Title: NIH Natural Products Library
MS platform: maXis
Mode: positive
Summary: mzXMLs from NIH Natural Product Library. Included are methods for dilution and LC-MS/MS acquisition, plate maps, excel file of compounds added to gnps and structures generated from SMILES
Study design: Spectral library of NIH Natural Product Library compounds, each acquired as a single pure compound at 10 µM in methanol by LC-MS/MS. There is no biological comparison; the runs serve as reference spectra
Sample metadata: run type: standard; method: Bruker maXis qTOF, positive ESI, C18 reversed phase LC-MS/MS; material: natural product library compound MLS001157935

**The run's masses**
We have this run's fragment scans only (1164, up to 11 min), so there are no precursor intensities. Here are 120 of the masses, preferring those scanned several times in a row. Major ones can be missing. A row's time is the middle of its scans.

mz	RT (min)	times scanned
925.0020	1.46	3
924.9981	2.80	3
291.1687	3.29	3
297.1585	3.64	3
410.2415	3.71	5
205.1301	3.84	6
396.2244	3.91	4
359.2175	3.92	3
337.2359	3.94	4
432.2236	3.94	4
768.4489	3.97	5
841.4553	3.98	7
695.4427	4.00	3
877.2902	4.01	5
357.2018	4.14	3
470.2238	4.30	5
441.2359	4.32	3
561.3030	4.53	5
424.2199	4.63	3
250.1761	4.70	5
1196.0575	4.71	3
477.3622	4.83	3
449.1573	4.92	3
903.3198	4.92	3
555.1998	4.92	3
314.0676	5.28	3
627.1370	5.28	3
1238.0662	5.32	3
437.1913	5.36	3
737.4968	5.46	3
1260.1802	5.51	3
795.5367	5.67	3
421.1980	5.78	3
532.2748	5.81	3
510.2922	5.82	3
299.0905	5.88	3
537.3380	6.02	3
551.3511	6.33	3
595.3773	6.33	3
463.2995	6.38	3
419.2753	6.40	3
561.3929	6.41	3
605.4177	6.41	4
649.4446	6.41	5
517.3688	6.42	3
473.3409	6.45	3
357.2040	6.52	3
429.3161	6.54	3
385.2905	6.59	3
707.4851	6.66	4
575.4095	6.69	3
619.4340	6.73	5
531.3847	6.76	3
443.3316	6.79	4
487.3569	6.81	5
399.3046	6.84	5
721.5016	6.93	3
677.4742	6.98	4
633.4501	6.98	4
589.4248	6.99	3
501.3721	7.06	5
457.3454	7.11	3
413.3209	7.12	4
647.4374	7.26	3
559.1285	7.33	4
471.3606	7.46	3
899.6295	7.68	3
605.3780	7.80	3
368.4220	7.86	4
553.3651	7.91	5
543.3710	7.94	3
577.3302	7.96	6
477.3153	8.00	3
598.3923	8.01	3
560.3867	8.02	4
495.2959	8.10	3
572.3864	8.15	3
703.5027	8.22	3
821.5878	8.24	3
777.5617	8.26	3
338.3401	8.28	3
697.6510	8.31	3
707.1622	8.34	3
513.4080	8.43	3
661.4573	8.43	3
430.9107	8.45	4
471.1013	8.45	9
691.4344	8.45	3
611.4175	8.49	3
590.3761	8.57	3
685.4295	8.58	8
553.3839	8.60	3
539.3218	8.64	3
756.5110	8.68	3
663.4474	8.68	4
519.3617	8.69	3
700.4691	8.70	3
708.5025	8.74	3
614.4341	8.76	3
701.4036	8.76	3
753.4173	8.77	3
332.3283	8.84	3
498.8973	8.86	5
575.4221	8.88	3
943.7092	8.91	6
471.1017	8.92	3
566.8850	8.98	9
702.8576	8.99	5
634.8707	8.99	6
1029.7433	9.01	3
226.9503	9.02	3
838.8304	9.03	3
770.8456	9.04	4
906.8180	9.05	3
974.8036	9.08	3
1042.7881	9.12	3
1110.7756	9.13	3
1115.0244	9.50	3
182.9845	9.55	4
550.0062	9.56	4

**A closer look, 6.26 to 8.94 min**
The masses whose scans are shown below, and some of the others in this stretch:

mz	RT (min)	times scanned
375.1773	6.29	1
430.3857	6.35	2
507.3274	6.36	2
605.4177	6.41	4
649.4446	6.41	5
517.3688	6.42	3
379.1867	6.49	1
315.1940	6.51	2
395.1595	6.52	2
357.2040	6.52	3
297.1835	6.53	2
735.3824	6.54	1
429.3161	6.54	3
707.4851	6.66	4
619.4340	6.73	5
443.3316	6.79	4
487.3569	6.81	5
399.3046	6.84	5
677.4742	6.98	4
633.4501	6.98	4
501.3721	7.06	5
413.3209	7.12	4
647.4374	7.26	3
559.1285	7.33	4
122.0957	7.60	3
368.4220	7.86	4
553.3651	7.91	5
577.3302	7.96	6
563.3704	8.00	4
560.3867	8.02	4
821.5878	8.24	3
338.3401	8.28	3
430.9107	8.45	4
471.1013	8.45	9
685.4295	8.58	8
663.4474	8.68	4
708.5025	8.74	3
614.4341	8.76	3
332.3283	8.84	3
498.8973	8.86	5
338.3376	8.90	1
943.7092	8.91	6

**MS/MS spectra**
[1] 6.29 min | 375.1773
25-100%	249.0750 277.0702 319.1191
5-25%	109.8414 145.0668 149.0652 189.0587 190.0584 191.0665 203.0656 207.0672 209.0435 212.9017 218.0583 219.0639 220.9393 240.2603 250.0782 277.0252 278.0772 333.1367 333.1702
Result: Losses from the precursor: C2H2O to 333.1702, C4H8 to 319.1191.

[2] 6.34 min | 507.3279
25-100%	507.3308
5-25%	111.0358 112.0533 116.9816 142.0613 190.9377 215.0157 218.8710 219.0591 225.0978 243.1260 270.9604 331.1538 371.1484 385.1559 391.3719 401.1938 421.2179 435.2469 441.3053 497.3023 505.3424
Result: Tentative composition C29H47O7+. A better scan would help confirm this.

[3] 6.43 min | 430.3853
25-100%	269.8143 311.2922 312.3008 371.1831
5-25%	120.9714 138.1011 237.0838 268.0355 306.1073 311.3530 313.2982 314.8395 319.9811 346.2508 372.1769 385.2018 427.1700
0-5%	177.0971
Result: Tentative composition C25H52NO4+. A better scan would help confirm this.

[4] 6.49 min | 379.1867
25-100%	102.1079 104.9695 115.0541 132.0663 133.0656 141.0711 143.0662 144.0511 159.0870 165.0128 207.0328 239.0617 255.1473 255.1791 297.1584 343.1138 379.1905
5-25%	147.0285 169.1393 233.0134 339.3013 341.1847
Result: Composition C22H28NaO4+; not identified further. Another ion of the same compound would help confirm this. Much of the strong signal is not assigned to this ion.

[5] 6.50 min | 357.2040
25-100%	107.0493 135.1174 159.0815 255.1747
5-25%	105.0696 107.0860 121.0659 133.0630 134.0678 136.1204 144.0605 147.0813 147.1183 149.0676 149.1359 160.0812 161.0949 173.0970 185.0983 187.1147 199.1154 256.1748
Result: Tentatively Estradiol diacetate, CC(=O)Oc1ccc2c(c1)CCC1C2CCC2(C)C(OC(C)=O)CCC12 or a related isomer (C22H28O4, [M+H]+). (p = 0.51).
Peak formulas, by exact mass:
  105.0696: C8H9+
  107.0493: C7H7O+
  107.0860: C8H11+
  121.0659: C8H9O+
  135.1174: C10H15+
  147.0813: C10H11O+
  147.1183: C11H15+
  159.0815: C11H11O+ (C11H18O3 lost)
  161.0949: C11H13O+ (C11H16O3 lost)
  173.0970: C12H13O+ (C10H16O3 lost)
  185.0983: C13H13O+ (C9H16O3 lost)
  255.1747: C18H23O+ (C4H6O3 lost)
Possible structures for C22H28O4 [M+H]+ (probability):
  Estradiol diacetate, CC(=O)Oc1ccc2c(c1)CCC1C2CCC2(C)C(OC(C)=O)CCC12: 0.45
  CC12CCC3c4ccc(O)cc4CCC3C1CC(OC(=O)C1CC1)C2O: 0.06
  something else: 0.49

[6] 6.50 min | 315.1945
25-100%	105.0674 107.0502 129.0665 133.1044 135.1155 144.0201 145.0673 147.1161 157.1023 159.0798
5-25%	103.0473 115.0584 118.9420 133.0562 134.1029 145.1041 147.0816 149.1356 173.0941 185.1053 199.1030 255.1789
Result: Likely formula C20H26O3 ([M+H]+, ion C20H27O3+). Much of the strong signal is not assigned to this ion.

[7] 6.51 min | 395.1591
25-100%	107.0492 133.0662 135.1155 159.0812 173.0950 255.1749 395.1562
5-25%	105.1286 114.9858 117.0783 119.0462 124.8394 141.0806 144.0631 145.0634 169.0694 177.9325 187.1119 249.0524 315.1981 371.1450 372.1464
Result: Appears at about the same time as scan 5, and the two masses fit one molecule, C22H28O4, as [M+H]+ there and [M+K]+ here. That would make the ion C22H28KO4+.

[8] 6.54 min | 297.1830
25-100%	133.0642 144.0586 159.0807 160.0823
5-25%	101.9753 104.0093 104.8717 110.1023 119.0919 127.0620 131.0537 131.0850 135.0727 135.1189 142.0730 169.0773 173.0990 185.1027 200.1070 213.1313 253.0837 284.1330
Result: Tentative composition C20H25O2+. A better scan would help confirm this. Much of the strong signal is not assigned to this ion.

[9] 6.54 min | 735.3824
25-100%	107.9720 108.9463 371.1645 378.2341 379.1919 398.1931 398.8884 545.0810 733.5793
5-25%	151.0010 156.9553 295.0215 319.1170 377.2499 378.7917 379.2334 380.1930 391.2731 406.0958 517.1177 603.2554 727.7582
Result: Appears at about the same time as scan 5, and the two masses fit one molecule, C22H28O4, as [M+H]+ there and [2M+Na]+ here. So this ion is probably C44H56NaO8+.

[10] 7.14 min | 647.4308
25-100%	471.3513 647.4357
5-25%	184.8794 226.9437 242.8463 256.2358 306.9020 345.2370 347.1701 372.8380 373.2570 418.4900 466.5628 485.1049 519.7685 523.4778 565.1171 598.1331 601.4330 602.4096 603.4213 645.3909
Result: Losses from the precursor: CH3NO to 602.4096, CH2O2 to 601.4330.

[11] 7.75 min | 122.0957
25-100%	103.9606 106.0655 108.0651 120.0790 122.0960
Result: Likely formula C8H11N ([M+H]+, ion C8H12N+). (p = 0.98).
Peak formulas, by exact mass:
  106.0655: C7H8N+ (CH4 lost)
  122.0960: precursor
Possible structures for C8H11N [M+H]+ (probability):
  N,N-Dimethylaniline, CN(C)c1ccccc1: 0.43
  2-Ethylaniline, CCc1ccccc1N: 0.14
  5-Ethyl-2-methylpyridine, CCc1ccc(C)nc1: 0.11
  something else: 0.32

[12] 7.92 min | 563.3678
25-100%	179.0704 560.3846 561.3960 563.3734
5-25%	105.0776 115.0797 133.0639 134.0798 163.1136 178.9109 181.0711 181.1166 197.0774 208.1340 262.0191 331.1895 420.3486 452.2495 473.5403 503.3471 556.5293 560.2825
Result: Losses from the precursor: C2H4O2 to 503.3471. Fragments with one fitting formula: 134.0798 C5H12NO3+.

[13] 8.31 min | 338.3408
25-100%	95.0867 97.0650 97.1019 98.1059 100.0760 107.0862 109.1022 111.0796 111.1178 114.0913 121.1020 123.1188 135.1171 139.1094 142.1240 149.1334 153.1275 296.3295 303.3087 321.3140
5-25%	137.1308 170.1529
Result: Composition C22H44NO+; not identified further. (p = 1.00).
Peak formulas, by exact mass:
  95.0867: C7H11+
  97.0650: C6H9O+
  97.1019: C7H13+
  100.0760: C5H10NO+
  107.0862: C8H11+
  109.1022: C8H13+
  111.0796: C7H11O+
  111.1178: C8H15+
  114.0913: C6H12NO+
  121.1020: C9H13+
  123.1188: C9H15+
  135.1171: C10H15+
  142.1240: C8H16NO+ (C14H28 lost)
  149.1334: C11H17+
  153.1275: C10H17O+ (C12H27N lost)
  170.1529: C10H20NO+ (C12H24 lost)
  296.3295: C20H42N+ (C2H2O lost)
  303.3087: C22H39+ (H2O + NH3 lost)
  321.3140: C22H41O+ (NH3 lost)

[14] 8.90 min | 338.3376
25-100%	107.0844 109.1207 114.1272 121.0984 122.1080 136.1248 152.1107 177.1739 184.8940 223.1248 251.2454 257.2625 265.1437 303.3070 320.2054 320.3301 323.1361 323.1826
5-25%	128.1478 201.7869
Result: Losses from the precursor: H2O to 320.3301. Fragments with one fitting formula: 114.1272 C7H16N+.

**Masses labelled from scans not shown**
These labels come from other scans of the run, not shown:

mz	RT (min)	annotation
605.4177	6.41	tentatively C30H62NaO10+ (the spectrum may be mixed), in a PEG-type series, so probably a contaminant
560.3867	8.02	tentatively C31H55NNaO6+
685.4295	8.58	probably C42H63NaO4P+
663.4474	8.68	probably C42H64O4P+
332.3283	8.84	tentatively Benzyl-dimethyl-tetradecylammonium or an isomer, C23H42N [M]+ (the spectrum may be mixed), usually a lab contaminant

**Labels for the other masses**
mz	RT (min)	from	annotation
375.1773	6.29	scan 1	unknown
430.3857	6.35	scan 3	tentatively C25H52NO4+
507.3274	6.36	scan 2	tentatively C29H47O7+, in a PEG-type series, so probably a contaminant
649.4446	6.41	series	probably an ethoxylated polymer, in a series 44.026 Da apart in neutral mass
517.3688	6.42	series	probably an ethoxylated polymer, in a series 44.026 Da apart in neutral mass
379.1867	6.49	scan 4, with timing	probably [M+Na]+ of the molecule that gives 357.2040 (tentatively Estradiol diacetate or an isomer)
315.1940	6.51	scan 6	probably C20H26O3 [M+H]+ (the spectrum may be mixed)
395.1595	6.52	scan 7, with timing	probably [M+K]+ of the molecule that gives 357.2040 (tentatively Estradiol diacetate or an isomer)
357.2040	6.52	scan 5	tentatively Estradiol diacetate or an isomer, C22H28O4 [M+H]+
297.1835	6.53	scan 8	tentatively C20H25O2+ (the spectrum may be mixed)
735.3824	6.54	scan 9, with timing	probably [2M+Na]+ of the molecule that gives 357.2040 (tentatively Estradiol diacetate or an isomer)
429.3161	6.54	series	probably an ethoxylated polymer, in a series 44.026 Da apart in neutral mass
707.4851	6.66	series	probably an ethoxylated polymer, in a series 44.026 Da apart in neutral mass
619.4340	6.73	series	probably an ethoxylated polymer, in a series 44.026 Da apart in neutral mass
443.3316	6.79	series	probably an ethoxylated polymer, in a series 44.026 Da apart in neutral mass
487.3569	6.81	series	probably an ethoxylated polymer, in a series 44.026 Da apart in neutral mass
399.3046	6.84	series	probably an ethoxylated polymer, in a series 44.026 Da apart in neutral mass
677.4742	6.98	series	probably an ethoxylated polymer, in a series 44.026 Da apart in neutral mass
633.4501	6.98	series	probably an ethoxylated polymer, in a series 44.026 Da apart in neutral mass
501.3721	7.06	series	probably an ethoxylated polymer, in a series 44.026 Da apart in neutral mass
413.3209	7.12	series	probably an ethoxylated polymer, in a series 44.026 Da apart in neutral mass
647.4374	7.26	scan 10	unknown
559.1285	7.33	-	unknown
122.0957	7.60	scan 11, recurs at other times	probably C8H11N [M+H]+ (perhaps background, or a peak's tail)
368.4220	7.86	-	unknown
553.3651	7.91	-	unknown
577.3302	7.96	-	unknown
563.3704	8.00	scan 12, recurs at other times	unknown (perhaps background, or a peak's tail)
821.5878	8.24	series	probably an ethoxylated polymer, in a series 44.026 Da apart in neutral mass
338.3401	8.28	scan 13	C22H44NO+
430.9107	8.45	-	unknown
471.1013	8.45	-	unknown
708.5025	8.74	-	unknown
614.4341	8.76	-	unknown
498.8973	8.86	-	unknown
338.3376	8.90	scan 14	unknown
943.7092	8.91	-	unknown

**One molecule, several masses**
- At 6.52 min, 4 masses probably come from one molecule, tentatively Estradiol diacetate or an isomer (C22H28O4): 357.2040 [M+H]+, 379.1867 [M+Na]+, 395.1595 [M+K]+ and 735.3824 [2M+Na]+.